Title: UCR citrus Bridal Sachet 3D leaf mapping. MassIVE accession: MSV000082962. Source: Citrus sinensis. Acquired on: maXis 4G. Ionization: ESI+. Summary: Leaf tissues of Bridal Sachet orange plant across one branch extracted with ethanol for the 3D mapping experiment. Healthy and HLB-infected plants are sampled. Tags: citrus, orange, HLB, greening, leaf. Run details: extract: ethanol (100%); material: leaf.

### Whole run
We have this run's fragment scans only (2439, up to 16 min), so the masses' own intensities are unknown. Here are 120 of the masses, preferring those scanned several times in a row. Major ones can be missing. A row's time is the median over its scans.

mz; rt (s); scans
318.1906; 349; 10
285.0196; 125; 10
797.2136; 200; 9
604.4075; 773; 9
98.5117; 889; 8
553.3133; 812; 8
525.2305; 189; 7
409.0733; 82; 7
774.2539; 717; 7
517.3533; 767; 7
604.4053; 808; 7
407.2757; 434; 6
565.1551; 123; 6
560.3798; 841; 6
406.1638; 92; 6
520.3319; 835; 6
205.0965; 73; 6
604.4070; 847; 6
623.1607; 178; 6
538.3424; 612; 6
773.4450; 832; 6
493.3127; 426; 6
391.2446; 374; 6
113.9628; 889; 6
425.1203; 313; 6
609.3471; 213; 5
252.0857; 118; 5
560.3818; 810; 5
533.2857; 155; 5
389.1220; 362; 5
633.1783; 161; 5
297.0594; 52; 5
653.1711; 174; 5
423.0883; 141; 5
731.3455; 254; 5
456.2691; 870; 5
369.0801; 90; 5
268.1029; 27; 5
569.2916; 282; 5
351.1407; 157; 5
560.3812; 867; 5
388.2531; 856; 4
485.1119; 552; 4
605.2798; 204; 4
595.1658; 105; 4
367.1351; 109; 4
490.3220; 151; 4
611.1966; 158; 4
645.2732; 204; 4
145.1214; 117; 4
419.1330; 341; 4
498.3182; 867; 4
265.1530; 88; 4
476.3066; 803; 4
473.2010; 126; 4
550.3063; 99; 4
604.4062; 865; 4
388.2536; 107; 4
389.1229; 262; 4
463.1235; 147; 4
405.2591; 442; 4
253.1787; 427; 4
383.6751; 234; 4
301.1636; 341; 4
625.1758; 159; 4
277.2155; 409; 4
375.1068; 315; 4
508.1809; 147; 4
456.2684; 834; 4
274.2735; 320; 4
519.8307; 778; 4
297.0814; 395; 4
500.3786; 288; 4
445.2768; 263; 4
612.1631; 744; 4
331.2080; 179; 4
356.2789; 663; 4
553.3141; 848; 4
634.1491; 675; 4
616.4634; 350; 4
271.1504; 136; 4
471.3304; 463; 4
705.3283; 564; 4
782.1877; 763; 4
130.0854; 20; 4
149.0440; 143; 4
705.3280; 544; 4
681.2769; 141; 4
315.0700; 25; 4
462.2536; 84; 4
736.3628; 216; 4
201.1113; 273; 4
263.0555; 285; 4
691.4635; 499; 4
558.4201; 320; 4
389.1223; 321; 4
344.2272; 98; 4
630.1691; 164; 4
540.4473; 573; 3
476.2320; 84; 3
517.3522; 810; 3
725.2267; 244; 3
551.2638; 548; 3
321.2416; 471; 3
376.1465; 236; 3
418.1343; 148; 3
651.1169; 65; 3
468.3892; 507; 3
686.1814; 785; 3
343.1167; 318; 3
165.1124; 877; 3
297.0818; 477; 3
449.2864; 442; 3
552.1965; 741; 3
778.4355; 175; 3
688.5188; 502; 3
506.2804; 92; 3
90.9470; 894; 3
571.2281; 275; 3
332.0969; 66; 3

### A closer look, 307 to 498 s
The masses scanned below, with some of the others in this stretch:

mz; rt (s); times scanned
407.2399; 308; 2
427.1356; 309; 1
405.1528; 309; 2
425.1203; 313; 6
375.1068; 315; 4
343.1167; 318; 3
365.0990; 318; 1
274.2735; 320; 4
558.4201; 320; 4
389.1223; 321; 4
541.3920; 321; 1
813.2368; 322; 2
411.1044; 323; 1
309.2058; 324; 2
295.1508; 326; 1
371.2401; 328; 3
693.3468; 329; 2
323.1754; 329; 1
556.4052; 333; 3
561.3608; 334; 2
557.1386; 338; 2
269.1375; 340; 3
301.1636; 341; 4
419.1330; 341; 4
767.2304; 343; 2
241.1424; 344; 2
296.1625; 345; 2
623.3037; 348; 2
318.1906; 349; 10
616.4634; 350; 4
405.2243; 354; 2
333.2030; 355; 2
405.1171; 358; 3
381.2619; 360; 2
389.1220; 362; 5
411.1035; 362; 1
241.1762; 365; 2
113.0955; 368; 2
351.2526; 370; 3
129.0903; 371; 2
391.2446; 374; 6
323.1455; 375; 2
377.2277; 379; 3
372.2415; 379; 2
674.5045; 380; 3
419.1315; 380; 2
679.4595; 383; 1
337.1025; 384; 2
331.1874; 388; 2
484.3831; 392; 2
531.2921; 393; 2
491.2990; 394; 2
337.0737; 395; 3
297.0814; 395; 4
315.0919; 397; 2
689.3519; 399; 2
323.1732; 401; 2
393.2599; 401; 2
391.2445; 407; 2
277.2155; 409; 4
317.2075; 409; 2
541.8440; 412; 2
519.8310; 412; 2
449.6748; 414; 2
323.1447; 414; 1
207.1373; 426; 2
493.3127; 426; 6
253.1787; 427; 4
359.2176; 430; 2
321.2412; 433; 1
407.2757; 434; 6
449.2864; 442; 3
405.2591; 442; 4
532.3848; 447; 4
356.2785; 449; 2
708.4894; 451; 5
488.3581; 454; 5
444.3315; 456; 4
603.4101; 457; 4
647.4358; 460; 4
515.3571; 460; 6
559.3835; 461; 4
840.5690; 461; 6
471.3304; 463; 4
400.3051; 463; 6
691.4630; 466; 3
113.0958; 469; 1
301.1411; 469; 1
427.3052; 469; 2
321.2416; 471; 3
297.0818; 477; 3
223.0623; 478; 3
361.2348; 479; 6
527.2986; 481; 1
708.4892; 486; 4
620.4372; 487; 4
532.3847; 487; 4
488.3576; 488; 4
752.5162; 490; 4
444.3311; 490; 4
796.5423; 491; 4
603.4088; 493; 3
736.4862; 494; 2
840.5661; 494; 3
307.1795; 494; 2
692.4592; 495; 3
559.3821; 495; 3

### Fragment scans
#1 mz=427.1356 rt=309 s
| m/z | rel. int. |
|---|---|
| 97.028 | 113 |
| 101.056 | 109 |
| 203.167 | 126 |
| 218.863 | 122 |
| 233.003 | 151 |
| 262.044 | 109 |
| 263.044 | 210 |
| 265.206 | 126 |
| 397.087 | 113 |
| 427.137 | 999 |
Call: Tentative composition C21H24NaO8+. A better scan would help confirm this.

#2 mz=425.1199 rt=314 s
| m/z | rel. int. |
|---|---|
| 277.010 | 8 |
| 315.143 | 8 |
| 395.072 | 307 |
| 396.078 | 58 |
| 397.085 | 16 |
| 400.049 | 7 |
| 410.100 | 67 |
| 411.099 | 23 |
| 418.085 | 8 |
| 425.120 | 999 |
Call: Likely formula C21H22O8 ([M+Na]+, ion C21H22NaO8+). A better scan would help confirm this.
Assigned peaks: 425.120 C21H22NaO8+ (precursor) | 397.085 C19H18NaO8+ loss of C2H4 | 395.072 C19H16NaO8+ loss of C2H6

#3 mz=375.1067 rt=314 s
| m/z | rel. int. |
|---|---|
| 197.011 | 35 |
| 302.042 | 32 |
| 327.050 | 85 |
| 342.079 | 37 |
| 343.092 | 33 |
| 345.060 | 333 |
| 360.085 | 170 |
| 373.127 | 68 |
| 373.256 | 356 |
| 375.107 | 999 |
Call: Likely formula C19H18O8 ([M+H]+, ion C19H19O8+). A better scan would help confirm this.
Assigned peaks: 375.107 C19H19O8+ (precursor) | 345.060 C17H13O8+ loss of C2H6 | 327.050 C17H11O7+

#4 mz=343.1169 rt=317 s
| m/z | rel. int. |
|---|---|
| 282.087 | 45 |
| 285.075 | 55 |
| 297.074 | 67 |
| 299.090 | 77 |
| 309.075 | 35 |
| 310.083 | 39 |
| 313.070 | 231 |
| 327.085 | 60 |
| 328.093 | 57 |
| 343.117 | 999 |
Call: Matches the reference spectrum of Scutellarein tetramethyl ether. Formula C19H18O6, ion [M+H]+, structure COc1ccc(-c2cc(=O)c3c(OC)c(OC)c(OC)cc3o2)cc1. Belongs to Phenylpropanoids and polyketides > Flavonoids.
Assigned peaks: 343.117 C19H19O6+ (precursor) | 327.085 C18H15O6+ loss of CH4 | 313.070 C17H13O6+ loss of C2H6 | 309.075 C18H13O5+ | 299.090 C17H15O5+ loss of C2H4O | 297.074 C17H13O5+ loss of C2H6O | 285.075 C16H13O5+ loss of C3H6O

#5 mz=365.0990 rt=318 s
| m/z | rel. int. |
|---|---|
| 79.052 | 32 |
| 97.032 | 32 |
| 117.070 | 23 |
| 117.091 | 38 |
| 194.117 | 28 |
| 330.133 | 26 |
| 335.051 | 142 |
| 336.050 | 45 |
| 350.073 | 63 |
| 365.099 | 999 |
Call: Comes out with scan 4, and together they fit one molecule, C19H18O6, as [M+H]+ there and [M+Na]+ here. The ion is then C19H18NaO6+.
Assigned peaks: 365.099 C19H18NaO6+ (precursor) | 335.051 C17H12NaO6+ loss of C2H6 | 117.070 C9H9+
Ranked candidates for C19H18O6 [M+Na]+: 3,6,2',3'-tetramethoxyflavone, COc1ccc2oc(-c3cccc(OC)c3OC)c(OC)c(=O)c2c1: 0.04 | COc1cc(O)c2c(=O)c(OC)c(-c3ccc(C)c(OC)c3)oc2c1: 0.03 | 3,6,8-trimethoxy-2-(4-methoxyphenyl)chromen-4-one, COc1ccc(-c2oc3c(OC)cc(OC)cc3c(=O)c2OC)cc1: 0.03 | something else: 0.90

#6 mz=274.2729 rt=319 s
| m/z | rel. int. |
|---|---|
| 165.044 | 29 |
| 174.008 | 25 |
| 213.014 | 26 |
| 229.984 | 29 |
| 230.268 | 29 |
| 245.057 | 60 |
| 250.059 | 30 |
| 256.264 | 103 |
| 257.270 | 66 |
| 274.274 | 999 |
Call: Tentative composition C16H36NO2+.

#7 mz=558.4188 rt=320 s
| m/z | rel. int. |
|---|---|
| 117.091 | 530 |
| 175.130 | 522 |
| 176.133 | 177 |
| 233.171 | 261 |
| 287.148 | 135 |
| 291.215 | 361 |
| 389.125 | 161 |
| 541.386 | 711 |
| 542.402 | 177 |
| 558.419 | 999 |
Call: The ion is C27H60NO10+. A better scan would help confirm this.

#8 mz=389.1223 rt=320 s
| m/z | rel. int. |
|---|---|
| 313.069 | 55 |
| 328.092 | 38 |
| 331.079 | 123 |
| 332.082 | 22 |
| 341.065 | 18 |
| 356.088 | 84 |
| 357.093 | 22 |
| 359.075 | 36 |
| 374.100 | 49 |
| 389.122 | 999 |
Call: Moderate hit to Artemetin, COc1ccc(-c2oc3cc(OC)c(OC)c(O)c3c(=O)c2OC)cc1OC; C20H20O8 as [M+H]+. The formula is firmer than the structure. Belongs to Flavonoids.
Assigned peaks: 389.122 C20H21O8+ (precursor) | 359.075 C18H15O8+ loss of C2H6 | 341.065 C18H13O7+ | 331.079 C17H15O7+ loss of C3H6O | 313.069 C17H13O6+ loss of C3H8O2

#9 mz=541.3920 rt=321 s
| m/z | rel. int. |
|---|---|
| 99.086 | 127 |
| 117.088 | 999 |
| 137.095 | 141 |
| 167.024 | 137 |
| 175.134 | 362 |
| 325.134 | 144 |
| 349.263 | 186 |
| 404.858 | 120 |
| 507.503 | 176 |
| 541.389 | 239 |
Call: The ion is C27H57O10+. A better scan would help confirm this. Some main peaks are unassigned, so the spectrum may be mixed.

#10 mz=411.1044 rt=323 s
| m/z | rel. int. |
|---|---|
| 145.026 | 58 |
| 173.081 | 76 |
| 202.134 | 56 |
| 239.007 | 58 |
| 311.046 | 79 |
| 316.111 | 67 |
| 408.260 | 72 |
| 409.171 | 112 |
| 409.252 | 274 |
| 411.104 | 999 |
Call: Appears at about the same time as scan 8, and the two masses fit one molecule, C20H20O8, as [M+H]+ there and [M+Na]+ here. That would make the ion C20H20NaO8+.

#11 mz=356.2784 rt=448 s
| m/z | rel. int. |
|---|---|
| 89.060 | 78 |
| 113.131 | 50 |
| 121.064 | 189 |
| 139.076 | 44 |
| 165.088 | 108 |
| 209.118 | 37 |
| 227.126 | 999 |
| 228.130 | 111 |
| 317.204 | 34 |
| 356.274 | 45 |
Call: [M+NH4]+ of C20H34O4; best candidate, uncertain: CC(C)(C)CC(C)(C)c1ccc(OCCOCCOCCO)cc1.
Assigned peaks: 356.274 C20H38NO4+ (precursor) | 227.126 C12H19O4+ | 139.076 C8H11O2+ | 121.064 C8H9O+ | 113.131 C8H17+
Ranked candidates for C20H34O4 [M+NH4]+: CC(C)(C)CC(C)(C)c1ccc(OCCOCCOCCO)cc1: 0.52 | CCCCCC(C)(C)c1ccc(OCCOCCOCCO)cc1: 0.06 | something else: 0.42

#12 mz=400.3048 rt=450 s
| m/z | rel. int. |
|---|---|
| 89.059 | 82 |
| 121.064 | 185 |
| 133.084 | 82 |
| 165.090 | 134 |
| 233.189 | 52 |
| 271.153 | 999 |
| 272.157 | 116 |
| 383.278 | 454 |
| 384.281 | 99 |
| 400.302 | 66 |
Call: [M+NH4]+ of C22H38O5; best candidate, uncertain: Triton X-45(n=4), CC(C)(C)CC(C)(C)c1ccc(OCCOCCOCCOCCO)cc1. Likely class: Benzene and substituted derivatives.
Assigned peaks: 400.302 C22H42NO5+ (precursor) | 383.278 C22H39O5+ loss of NH3 | 271.153 C14H23O5+ | 165.090 C10H13O2+ | 121.064 C8H9O+
Ranked candidates for C22H38O5 [M+NH4]+: Triton X-45(n=4), CC(C)(C)CC(C)(C)c1ccc(OCCOCCOCCOCCO)cc1: 0.69 | CCCCCC(C)(C)c1ccc(OCCOCCOCCOCCO)cc1: 0.03 | something else: 0.28

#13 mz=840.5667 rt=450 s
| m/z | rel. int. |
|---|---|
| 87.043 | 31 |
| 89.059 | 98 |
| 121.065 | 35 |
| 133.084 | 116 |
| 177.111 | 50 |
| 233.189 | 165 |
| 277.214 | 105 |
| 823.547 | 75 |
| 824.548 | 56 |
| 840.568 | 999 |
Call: Likely formula C42H78O15 ([M+NH4]+, ion C42H82NO15+). A better scan would help confirm this.
Assigned peaks: 840.568 C42H82NO15+ (precursor) | 277.214 C18H29O2+ | 233.189 C16H25O+ | 177.111 C8H17O4+ | 133.084 C6H13O3+ | 121.065 C8H9O+ | 89.059 C4H9O2+ | 87.043 C4H7O2+
Ranked candidates for C42H78O15 [M+NH4]+: Triton X-100.14, CC(C)(C)CC(C)(C)c1ccc(OCCOCCOCCOCCOCCOCCOCCOCCOCCOCCOCCOCCOCCOCCO)cc1: 0.30 | CCCCCCCCc1ccc(OCCOCCOCCOCCOCCOCCOCCOCCOCCOCCOCCOCCOCCOCCO)cc1: 0.09 | something else: 0.61

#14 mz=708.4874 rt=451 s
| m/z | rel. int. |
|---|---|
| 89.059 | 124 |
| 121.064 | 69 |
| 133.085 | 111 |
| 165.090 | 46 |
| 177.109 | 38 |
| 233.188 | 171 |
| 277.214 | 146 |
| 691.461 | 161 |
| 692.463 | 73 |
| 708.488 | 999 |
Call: [M+NH4]+ of C36H66O12; best candidate, uncertain: Octoxynol-11, CC(C)(C)CC(C)(C)c1ccc(OCCOCCOCCOCCOCCOCCOCCOCCOCCOCCOCCO)cc1.
Assigned peaks: 708.488 C36H70NO12+ (precursor) | 691.461 C36H67O12+ loss of NH3 | 277.214 C18H29O2+ | 233.188 C16H25O+ | 165.090 C10H13O2+ | 133.085 C6H13O3+ | 121.064 C8H9O+ | 89.059 C4H9O2+
Ranked candidates for C36H66O12 [M+NH4]+: Octoxynol-11, CC(C)(C)CC(C)(C)c1ccc(OCCOCCOCCOCCOCCOCCOCCOCCOCCOCCOCCO)cc1: 0.52 | CCCCCCCCc1ccc(OCCOCCOCCOCCOCCOCCOCCOCCOCCOCCOCCO)cc1: 0.11 | something else: 0.37

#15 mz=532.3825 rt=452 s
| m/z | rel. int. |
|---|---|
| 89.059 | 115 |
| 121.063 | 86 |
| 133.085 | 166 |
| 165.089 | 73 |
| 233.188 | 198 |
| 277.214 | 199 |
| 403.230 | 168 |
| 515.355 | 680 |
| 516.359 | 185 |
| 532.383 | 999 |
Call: [M+NH4]+ of C28H50O8, probably CC(C)(C)CC(C)(C)c1ccc(OCCOCCOCCOCCOCCOCCOCCO)cc1. Likely class: Benzene and substituted derivatives.
Assigned peaks: 532.383 C28H54NO8+ (precursor) | 515.355 C28H51O8+ loss of NH3 | 403.230 C20H35O8+ from *c1ccc(OCCOCCOCCOCCOCCOCCOCCO)cc1 | 277.214 C18H29O2+ from *CCOCCOc1ccc(C(C)(C)CC(C)(C)C)cc1 | 233.188 C16H25O+ from *CCOc1ccc(C(C)(C)CC(C)(C)C)cc1 | 165.089 C10H13O2+ | 121.063 C8H9O+
Ranked candidates for C28H50O8 [M+NH4]+: CC(C)(C)CC(C)(C)c1ccc(OCCOCCOCCOCCOCCOCCOCCO)cc1: 0.76 | CCCCCC(C)(C)c1ccc(OCCOCCOCCOCCOCCOCCOCCO)cc1: 0.04 | something else: 0.20

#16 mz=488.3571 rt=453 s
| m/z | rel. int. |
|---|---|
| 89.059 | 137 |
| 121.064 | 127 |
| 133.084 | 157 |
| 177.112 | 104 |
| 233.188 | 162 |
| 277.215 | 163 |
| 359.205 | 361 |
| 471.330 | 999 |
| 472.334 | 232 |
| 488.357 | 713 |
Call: [M+NH4]+ of C26H46O7, probably CC(C)(C)CC(C)(C)c1ccc(OCCOCCOCCOCCOCCOCCO)cc1. Likely class: Benzene and substituted derivatives.
Assigned peaks: 488.357 C26H50NO7+ (precursor) | 471.330 C26H47O7+ loss of NH3 | 359.205 C18H31O7+ from *c1ccc(OCCOCCOCCOCCOCCOCCO)cc1 | 233.188 C16H25O+ from *CCOc1ccc(C(C)(C)CC(C)(C)C)cc1 | 121.064 C8H9O+
Ranked candidates for C26H46O7 [M+NH4]+: CC(C)(C)CC(C)(C)c1ccc(OCCOCCOCCOCCOCCOCCO)cc1: 0.77 | something else: 0.23

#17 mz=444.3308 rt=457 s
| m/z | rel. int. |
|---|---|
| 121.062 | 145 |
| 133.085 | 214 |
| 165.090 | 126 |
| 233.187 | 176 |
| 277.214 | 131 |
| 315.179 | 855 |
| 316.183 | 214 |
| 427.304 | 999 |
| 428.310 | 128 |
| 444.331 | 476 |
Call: [M+NH4]+ of C24H42O6, probably CC(C)(C)CC(C)(C)c1ccc(OCCOCCOCCOCCOCCO)cc1. Likely class: Benzene and substituted derivatives.
Assigned peaks: 444.331 C24H46NO6+ (precursor) | 427.304 C24H43O6+ loss of NH3 | 315.179 C16H27O6+ from *c1ccc(OCCOCCOCCOCCOCCO)cc1 | 233.187 C16H25O+ from *CCOc1ccc(C(C)(C)CC(C)(C)C)cc1 | 165.090 C10H13O2+
Ranked candidates for C24H42O6 [M+NH4]+: CC(C)(C)CC(C)(C)c1ccc(OCCOCCOCCOCCOCCO)cc1: 0.73 | CCCCCC(C)(C)c1ccc(OCCOCCOCCOCCOCCO)cc1: 0.05 | something else: 0.22

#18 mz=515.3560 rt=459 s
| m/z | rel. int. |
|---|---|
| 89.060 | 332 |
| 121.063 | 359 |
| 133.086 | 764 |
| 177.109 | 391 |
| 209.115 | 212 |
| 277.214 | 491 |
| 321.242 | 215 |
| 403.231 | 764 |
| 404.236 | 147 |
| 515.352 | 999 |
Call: Likely formula C28H50O8 ([M+H]+, ion C28H51O8+). A better scan would help confirm this.
Assigned peaks: 515.352 C28H51O8+ (precursor) | 403.231 C20H35O8+ | 321.242 C20H33O3+ | 277.214 C18H29O2+ | 209.115 C12H17O3+ | 121.063 C8H9O+
Ranked candidates for C28H50O8 [M+H]+: CC(C)(C)CC(C)(C)c1ccc(OCCOCCOCCOCCOCCOCCOCCO)cc1: 0.21 | CCCCCCCCc1ccc(OCCOCCOCCOCCOCCOCCOCCO)cc1: 0.17 | CCCCCC(C)(C)c1ccc(OCCOCCOCCOCCOCCOCCOCCO)cc1: 0.05 | something else: 0.57

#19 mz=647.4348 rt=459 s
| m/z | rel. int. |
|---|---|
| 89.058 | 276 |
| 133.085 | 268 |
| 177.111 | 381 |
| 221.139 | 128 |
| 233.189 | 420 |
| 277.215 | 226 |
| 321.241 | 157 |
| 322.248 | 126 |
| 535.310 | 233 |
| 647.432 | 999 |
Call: Tentative composition C34H63O11+.
Assigned peaks: 647.432 C34H63O11+ (precursor) | 535.310 C26H47O11+ | 321.241 C20H33O3+ | 277.215 C18H29O2+ | 233.189 C16H25O+ | 221.139 C10H21O5+ | 177.111 C8H17O4+ | 133.085 C6H13O3+ | 89.058 C4H9O2+
Ranked candidates for C34H62O11 [M+H]+: CC(C)(C)c1ccc(OCCOCCOCCOCCOCCOCCOCCOCCOCCOCCO)c(C(C)(C)C)c1: 0.20 | Oxtoxynol-10, CC(C)(C)CC(C)(C)c1ccc(OCCOCCOCCOCCOCCOCCOCCOCCOCCOCCO)cc1: 0.16 | CCCCCCCCc1ccc(C(O)COCCOCCOCCOCCOCCOCCOCCOCCOCCO)cc1: 0.07 | CCCCCCCCc1ccc(OCCOCCOCCOCCOCCOCCOCCOCCOCCOCCO)cc1: 0.05 | CC(C)CCCCCc1ccc(OCCOCCOCCOCCOCCOCCOCCOCCOCCOCCO)cc1: 0.03 | something else: 0.49

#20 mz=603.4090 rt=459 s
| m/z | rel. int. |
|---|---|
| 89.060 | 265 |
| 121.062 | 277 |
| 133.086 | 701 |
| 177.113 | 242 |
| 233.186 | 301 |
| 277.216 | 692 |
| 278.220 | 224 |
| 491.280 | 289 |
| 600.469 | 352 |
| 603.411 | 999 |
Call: The ion is C32H59O10+. A better scan would help confirm this.

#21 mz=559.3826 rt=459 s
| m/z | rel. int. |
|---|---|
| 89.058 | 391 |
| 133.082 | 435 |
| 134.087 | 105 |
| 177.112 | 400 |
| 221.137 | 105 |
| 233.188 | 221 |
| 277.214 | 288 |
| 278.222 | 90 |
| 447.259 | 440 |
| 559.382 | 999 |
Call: Tentative composition C30H55O9+.
Assigned peaks: 559.382 C30H55O9+ (precursor) | 447.259 C22H39O9+ | 277.214 C18H29O2+ | 233.188 C16H25O+ | 221.137 C10H21O5+ | 177.112 C8H17O4+ | 89.058 C4H9O2+
Ranked candidates for C30H54O9 [M+H]+: CCCCCCCCc1ccc(OCCOCCOCCOCCOCCOCCOCCOCCO)cc1: 0.15 | Anapoe-X-114, CC(C)(C)CC(C)(C)c1ccc(OCCOCCOCCOCCOCCOCCOCCOCCO)cc1: 0.06 | something else: 0.79

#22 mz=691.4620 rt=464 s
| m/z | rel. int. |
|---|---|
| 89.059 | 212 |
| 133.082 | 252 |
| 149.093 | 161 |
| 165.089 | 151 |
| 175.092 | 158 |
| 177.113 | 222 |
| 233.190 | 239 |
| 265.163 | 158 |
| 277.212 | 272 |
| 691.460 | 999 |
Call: Tentative composition C36H67O12+. A better scan would help confirm this.

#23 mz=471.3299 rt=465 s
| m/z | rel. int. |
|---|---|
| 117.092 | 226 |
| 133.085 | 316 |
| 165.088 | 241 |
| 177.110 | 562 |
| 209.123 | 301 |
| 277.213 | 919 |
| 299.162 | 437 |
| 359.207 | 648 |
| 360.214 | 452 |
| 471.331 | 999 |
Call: Tentative composition C26H47O7+. A better scan would help confirm this.

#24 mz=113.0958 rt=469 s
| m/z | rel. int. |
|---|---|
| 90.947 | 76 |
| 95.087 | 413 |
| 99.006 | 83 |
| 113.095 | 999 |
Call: Tentative composition C7H13O+. A better scan would help confirm this.

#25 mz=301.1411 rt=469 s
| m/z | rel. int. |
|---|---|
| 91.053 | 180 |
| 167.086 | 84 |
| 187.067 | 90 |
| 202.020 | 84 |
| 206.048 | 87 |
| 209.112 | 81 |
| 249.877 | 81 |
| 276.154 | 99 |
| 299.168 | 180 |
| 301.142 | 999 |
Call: Tentative composition C16H22NaO4+. A better scan would help confirm this.

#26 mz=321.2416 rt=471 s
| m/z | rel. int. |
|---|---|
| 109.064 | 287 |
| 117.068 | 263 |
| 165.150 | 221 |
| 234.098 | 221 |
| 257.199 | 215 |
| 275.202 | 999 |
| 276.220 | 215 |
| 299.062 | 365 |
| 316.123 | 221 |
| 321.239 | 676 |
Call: The ion is C20H33O3+.

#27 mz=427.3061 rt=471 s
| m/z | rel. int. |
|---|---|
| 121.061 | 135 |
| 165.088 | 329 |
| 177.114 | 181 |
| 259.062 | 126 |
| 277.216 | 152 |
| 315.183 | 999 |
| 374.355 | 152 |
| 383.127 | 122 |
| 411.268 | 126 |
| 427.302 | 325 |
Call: The ion is C24H43O6+. A better scan would help confirm this.

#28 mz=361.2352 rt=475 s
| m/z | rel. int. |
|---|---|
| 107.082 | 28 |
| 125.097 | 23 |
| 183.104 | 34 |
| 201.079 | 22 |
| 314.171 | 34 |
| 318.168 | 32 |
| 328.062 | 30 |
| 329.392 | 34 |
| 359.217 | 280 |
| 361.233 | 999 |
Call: Tentative composition C20H34NaO4+. A better scan would help confirm this.

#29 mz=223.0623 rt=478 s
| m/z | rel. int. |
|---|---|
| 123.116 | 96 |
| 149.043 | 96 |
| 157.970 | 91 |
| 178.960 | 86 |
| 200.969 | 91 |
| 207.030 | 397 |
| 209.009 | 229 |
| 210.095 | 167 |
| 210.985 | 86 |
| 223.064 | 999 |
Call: Reads as siloxane background ion. A better scan would help confirm this.

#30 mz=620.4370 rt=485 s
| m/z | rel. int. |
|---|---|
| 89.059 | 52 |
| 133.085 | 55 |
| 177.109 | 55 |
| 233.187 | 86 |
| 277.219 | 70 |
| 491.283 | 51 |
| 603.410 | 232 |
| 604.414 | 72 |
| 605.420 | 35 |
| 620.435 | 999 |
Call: [M+NH4]+ of C32H58O10; best candidate, uncertain: Igepal CA, CC(C)(C)CC(C)(C)c1ccc(OCCOCCOCCOCCOCCOCCOCCOCCOCCO)cc1. Likely class: Benzene and substituted derivatives.
Assigned peaks: 620.435 C32H62NO10+ (precursor) | 603.410 C32H59O10+ loss of NH3 | 491.283 C24H43O10+ | 233.187 C16H25O+ | 133.085 C6H13O3+ | 89.059 C4H9O2+
Ranked candidates for C32H58O10 [M+NH4]+: Igepal CA, CC(C)(C)CC(C)(C)c1ccc(OCCOCCOCCOCCOCCOCCOCCOCCOCCO)cc1: 0.57 | CCCCCCCCc1ccc(OCCOCCOCCOCCOCCOCCOCCOCCOCCO)cc1: 0.13 | something else: 0.30

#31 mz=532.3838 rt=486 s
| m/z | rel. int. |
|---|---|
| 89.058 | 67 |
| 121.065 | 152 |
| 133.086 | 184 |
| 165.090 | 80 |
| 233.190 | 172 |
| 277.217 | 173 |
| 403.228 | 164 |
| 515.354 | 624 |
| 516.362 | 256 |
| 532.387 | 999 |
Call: [M+NH4]+ of C28H50O8, probably CC(C)(C)CC(C)(C)c1ccc(OCCOCCOCCOCCOCCOCCOCCO)cc1. Likely class: Benzene and substituted derivatives.
Assigned peaks: 532.387 C28H54NO8+ (precursor) | 515.354 C28H51O8+ loss of NH3 | 403.228 C20H35O8+ from *c1ccc(OCCOCCOCCOCCOCCOCCOCCO)cc1 | 277.217 C18H29O2+ from *CCOCCOc1ccc(C(C)(C)CC(C)(C)C)cc1 | 233.190 C16H25O+ from *CCOc1ccc(C(C)(C)CC(C)(C)C)cc1 | 165.090 C10H13O2+ | 121.065 C8H9O+
Ranked candidates for C28H50O8 [M+NH4]+: CC(C)(C)CC(C)(C)c1ccc(OCCOCCOCCOCCOCCOCCOCCO)cc1: 0.74 | CCCCCC(C)(C)c1ccc(OCCOCCOCCOCCOCCOCCOCCO)cc1: 0.04 | something else: 0.22

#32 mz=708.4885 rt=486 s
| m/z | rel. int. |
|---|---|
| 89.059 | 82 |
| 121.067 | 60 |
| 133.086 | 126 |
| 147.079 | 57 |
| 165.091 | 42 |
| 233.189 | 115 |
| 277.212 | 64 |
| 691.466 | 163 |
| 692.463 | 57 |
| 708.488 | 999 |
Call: Tentative composition C36H70NO12+.
Assigned peaks: 708.488 C36H70NO12+ (precursor) | 691.466 C36H67O12+ loss of NH3 | 233.189 C16H25O+ | 165.091 C10H13O2+ | 147.079 C10H11O+ | 133.086 C6H13O3+ | 89.059 C4H9O2+
Ranked candidates for C36H66O12 [M+NH4]+: CCCCCCCCc1ccc(OCCOCCOCCOCCOCCOCCOCCOCCOCCOCCOCCO)cc1: 0.05 | Octoxynol-11, CC(C)(C)CC(C)(C)c1ccc(OCCOCCOCCOCCOCCOCCOCCOCCOCCOCCOCCO)cc1: 0.05 | something else: 0.90

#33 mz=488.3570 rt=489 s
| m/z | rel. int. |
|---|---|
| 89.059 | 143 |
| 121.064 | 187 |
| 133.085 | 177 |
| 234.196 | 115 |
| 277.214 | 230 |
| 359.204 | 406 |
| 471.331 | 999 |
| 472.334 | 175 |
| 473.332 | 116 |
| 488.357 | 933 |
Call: [M+NH4]+ of C26H46O7, probably CC(C)(C)CC(C)(C)c1ccc(OCCOCCOCCOCCOCCOCCO)cc1. Likely class: Benzene and substituted derivatives.
Assigned peaks: 488.357 C26H50NO7+ (precursor) | 471.331 C26H47O7+ loss of NH3 | 359.204 C18H31O7+ from *c1ccc(OCCOCCOCCOCCOCCOCCO)cc1 | 121.064 C8H9O+
Ranked candidates for C26H46O7 [M+NH4]+: CC(C)(C)CC(C)(C)c1ccc(OCCOCCOCCOCCOCCOCCO)cc1: 0.74 | something else: 0.26

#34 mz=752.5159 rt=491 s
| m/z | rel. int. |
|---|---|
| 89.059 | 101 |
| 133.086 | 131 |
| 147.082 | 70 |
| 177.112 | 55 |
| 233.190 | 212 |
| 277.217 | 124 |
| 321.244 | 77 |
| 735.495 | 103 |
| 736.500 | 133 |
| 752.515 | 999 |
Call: Tentative composition C38H74NO13+.
Assigned peaks: 752.515 C38H74NO13+ (precursor) | 277.217 C18H29O2+ | 233.190 C16H25O+ | 177.112 C8H17O4+ | 133.086 C6H13O3+ | 89.059 C4H9O2+

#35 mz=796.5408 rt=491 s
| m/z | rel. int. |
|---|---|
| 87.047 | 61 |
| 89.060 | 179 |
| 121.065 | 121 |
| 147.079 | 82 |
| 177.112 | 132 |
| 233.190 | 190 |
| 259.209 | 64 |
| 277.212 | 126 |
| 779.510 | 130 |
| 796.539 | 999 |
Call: Tentative composition C40H78NO14+.
Assigned peaks: 796.539 C40H78NO14+ (precursor) | 779.510 C40H75O14+ loss of NH3 | 233.190 C16H25O+ | 177.112 C8H17O4+ | 147.079 C10H11O+ | 121.065 C8H9O+ | 89.060 C4H9O2+
Ranked candidates for C40H74O14 [M+NH4]+: CCCCCCCCc1ccc(OCCOCCOCCOCCOCCOCCOCCOCCOCCOCCOCCOCCOCCO)cc1: 0.10 | Triton X-100.13, CC(C)(C)CC(C)(C)c1ccc(OCCOCCOCCOCCOCCOCCOCCOCCOCCOCCOCCOCCOCCO)cc1: 0.08 | something else: 0.82

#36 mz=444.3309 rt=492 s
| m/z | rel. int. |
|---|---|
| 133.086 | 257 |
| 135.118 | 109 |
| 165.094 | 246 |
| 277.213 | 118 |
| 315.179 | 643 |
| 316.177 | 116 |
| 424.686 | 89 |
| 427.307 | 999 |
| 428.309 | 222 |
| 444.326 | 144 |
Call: [M+NH4]+ of C24H42O6, probably CC(C)(C)CC(C)(C)c1ccc(OCCOCCOCCOCCOCCO)cc1. Likely class: Benzene and substituted derivatives. A better scan would help confirm this.
Assigned peaks: 444.326 C24H46NO6+ (precursor) | 427.307 C24H43O6+ loss of NH3 | 316.177 C15H26NO6+ | 315.179 C16H27O6+ from *c1ccc(OCCOCCOCCOCCOCCO)cc1
Ranked candidates for C24H42O6 [M+NH4]+: CC(C)(C)CC(C)(C)c1ccc(OCCOCCOCCOCCOCCO)cc1: 0.72 | something else: 0.28

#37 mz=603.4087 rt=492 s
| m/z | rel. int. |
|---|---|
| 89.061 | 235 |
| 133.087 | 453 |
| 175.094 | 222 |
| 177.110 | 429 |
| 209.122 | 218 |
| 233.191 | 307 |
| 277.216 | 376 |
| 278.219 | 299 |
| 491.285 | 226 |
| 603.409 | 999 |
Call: Tentative composition C32H59O10+.

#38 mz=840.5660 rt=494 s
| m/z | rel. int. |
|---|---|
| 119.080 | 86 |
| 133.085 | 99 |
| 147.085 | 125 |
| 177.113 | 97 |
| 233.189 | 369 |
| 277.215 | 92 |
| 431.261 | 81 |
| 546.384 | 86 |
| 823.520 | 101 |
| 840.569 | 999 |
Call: Tentative composition C42H82NO15+. The call may need more than this one scan.

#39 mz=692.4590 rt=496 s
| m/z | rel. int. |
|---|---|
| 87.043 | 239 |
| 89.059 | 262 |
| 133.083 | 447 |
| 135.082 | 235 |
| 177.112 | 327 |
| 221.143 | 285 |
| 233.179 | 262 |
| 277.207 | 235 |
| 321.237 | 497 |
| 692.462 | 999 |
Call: Tentative composition C36H67O12+. What was isolated is the M+1 isotope of that ion.

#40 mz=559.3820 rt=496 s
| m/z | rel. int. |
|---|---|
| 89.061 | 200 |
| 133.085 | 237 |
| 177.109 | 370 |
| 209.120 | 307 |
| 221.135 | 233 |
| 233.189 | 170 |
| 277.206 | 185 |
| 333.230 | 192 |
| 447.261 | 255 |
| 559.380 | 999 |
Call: Tentative composition C30H55O9+. A better scan would help confirm this.

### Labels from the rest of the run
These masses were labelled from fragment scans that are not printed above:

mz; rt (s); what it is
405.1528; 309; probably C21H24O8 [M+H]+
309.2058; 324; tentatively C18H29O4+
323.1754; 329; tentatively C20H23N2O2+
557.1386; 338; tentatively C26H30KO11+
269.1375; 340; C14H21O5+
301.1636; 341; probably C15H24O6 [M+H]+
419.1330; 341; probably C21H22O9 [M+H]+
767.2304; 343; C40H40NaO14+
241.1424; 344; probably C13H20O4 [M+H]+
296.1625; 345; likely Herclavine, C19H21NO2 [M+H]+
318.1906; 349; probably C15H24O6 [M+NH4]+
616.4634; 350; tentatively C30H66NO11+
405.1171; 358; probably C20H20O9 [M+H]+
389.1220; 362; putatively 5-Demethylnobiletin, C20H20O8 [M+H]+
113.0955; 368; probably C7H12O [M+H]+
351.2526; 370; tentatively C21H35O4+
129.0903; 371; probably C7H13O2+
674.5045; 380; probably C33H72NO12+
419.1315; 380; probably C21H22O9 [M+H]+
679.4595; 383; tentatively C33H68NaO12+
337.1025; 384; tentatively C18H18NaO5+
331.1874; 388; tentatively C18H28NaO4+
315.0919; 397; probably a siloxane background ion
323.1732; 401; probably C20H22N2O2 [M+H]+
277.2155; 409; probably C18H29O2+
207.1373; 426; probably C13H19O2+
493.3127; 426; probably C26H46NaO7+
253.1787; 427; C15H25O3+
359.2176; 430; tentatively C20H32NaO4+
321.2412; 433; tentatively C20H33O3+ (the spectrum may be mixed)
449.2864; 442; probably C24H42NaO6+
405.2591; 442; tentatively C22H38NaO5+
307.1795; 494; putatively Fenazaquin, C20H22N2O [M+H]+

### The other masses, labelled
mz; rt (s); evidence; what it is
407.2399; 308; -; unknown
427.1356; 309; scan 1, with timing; probably [M+Na]+ of the molecule that gives 405.1528 (C21H24O8)
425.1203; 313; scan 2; probably C21H22O8 [M+Na]+
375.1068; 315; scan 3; probably C19H18O8 [M+H]+
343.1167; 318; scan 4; putatively Scutellarein tetramethyl ether, C19H18O6 [M+H]+
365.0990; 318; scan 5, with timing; probably [M+Na]+ of the molecule that gives 343.1167 (putatively Scutellarein tetramethyl ether)
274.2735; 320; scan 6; tentatively C16H36NO2+
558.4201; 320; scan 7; probably C27H60NO10+
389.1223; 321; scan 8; tentatively Artemetin or an isomer, C20H20O8 [M+H]+
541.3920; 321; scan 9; probably C27H57O10+ (the spectrum may be mixed)
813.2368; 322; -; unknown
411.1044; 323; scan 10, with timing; probably [M+Na]+ of the molecule that gives 389.1223 (tentatively Artemetin or an isomer)
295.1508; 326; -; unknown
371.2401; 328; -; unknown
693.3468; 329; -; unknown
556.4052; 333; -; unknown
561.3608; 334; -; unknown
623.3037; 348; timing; probably [2M+Na]+ of the molecule that gives 318.1906 (C15H24O6)
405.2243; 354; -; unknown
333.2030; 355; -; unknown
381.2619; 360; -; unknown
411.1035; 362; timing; probably [M+Na]+ of the molecule that gives 389.1220 (putatively 5-Demethylnobiletin)
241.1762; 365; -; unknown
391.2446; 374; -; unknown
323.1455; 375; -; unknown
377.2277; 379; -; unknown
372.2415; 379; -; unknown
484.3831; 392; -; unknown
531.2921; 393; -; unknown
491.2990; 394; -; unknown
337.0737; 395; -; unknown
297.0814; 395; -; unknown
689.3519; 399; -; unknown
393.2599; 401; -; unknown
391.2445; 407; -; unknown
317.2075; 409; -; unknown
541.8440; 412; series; likely a PEG-type polymer or detergent, one of a series with steps of C2H4O
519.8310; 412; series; likely a PEG-type polymer or detergent, one of a series with steps of C2H4O
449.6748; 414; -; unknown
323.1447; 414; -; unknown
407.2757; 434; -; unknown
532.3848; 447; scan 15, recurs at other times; likely CC(C)(C)CC(C)(C)c1ccc(OCCOCCOCCOCCOCCOCCOCCO)cc1, C28H50O8 [M+NH4]+, usually a lab contaminant (perhaps background, or a peak's tail)
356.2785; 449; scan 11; tentatively CC(C)(C)CC(C)(C)c1ccc(OCCOCCOCCO)cc1, C20H34O4 [M+NH4]+, usually a lab contaminant
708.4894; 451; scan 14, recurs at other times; tentatively Octoxynol-11, C36H66O12 [M+NH4]+, usually a lab contaminant (perhaps background, or a peak's tail)
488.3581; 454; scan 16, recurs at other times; likely CC(C)(C)CC(C)(C)c1ccc(OCCOCCOCCOCCOCCOCCO)cc1, C26H46O7 [M+NH4]+, usually a lab contaminant (perhaps background, or a peak's tail)
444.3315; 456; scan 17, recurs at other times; likely CC(C)(C)CC(C)(C)c1ccc(OCCOCCOCCOCCOCCO)cc1, C24H42O6 [M+NH4]+, usually a lab contaminant (perhaps background, or a peak's tail)
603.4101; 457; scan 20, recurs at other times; probably C32H59O10+ (perhaps background, or a peak's tail)
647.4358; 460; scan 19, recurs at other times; tentatively C34H63O11+ (perhaps background, or a peak's tail)
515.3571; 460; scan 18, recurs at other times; probably C28H50O8 [M+H]+ (perhaps background, or a peak's tail)
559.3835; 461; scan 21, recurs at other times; tentatively C30H55O9+ (perhaps background, or a peak's tail)
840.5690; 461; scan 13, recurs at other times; probably C42H78O15 [M+NH4]+ (perhaps background, or a peak's tail)
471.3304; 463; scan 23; tentatively C26H47O7+
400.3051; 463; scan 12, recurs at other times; tentatively Triton X-45(n=4), C22H38O5 [M+NH4]+, usually a lab contaminant (perhaps background, or a peak's tail)
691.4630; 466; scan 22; tentatively C36H67O12+
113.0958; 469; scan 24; tentatively C7H13O+
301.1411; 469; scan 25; tentatively C16H22NaO4+
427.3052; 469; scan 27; probably C24H43O6+
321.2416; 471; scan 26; probably C20H33O3+
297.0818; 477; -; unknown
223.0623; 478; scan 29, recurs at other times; probably a siloxane background ion (perhaps background, or a peak's tail)
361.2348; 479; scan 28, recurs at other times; tentatively C20H34NaO4+ (perhaps background, or a peak's tail)
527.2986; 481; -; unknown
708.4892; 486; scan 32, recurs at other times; tentatively C36H70NO12+ (perhaps background, or a peak's tail)
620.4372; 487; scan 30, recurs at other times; tentatively Igepal CA, C32H58O10 [M+NH4]+, usually a lab contaminant (perhaps background, or a peak's tail)
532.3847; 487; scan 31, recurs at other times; likely CC(C)(C)CC(C)(C)c1ccc(OCCOCCOCCOCCOCCOCCOCCO)cc1, C28H50O8 [M+NH4]+, usually a lab contaminant (perhaps background, or a peak's tail)
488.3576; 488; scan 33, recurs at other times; likely CC(C)(C)CC(C)(C)c1ccc(OCCOCCOCCOCCOCCOCCO)cc1, C26H46O7 [M+NH4]+, usually a lab contaminant (perhaps background, or a peak's tail)
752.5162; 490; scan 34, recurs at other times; tentatively C38H74NO13+ (perhaps background, or a peak's tail)
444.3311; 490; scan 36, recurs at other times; likely CC(C)(C)CC(C)(C)c1ccc(OCCOCCOCCOCCOCCO)cc1, C24H42O6 [M+NH4]+, usually a lab contaminant (perhaps background, or a peak's tail)
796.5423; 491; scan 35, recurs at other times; tentatively C40H78NO14+ (perhaps background, or a peak's tail)
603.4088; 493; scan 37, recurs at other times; tentatively C32H59O10+ (perhaps background, or a peak's tail)
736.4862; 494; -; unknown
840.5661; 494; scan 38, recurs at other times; tentatively C42H82NO15+ (perhaps background, or a peak's tail)
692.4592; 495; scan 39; perhaps an isotope peak of C36H67O12+
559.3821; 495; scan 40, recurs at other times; tentatively C30H55O9+ (perhaps background, or a peak's tail)

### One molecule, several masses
- At 309 s, 2 masses probably come from one molecule, C21H24O8: 405.1528 [M+H]+ and 427.1356 [M+Na]+.
- At 318 s, 2 masses probably come from one molecule, putatively Scutellarein tetramethyl ether (C19H18O6): 343.1167 [M+H]+ and 365.0990 [M+Na]+.
- At 321 s, 2 masses probably come from one molecule, tentatively Artemetin or an isomer (C20H20O8): 389.1223 [M+H]+ and 411.1044 [M+Na]+.
- At 349 s, 2 masses probably come from one molecule, C15H24O6: 318.1906 [M+NH4]+ and 623.3037 [2M+Na]+.
- At 362 s, 2 masses probably come from one molecule, putatively 5-Demethylnobiletin (C20H20O8): 389.1220 [M+H]+ and 411.1035 [M+Na]+.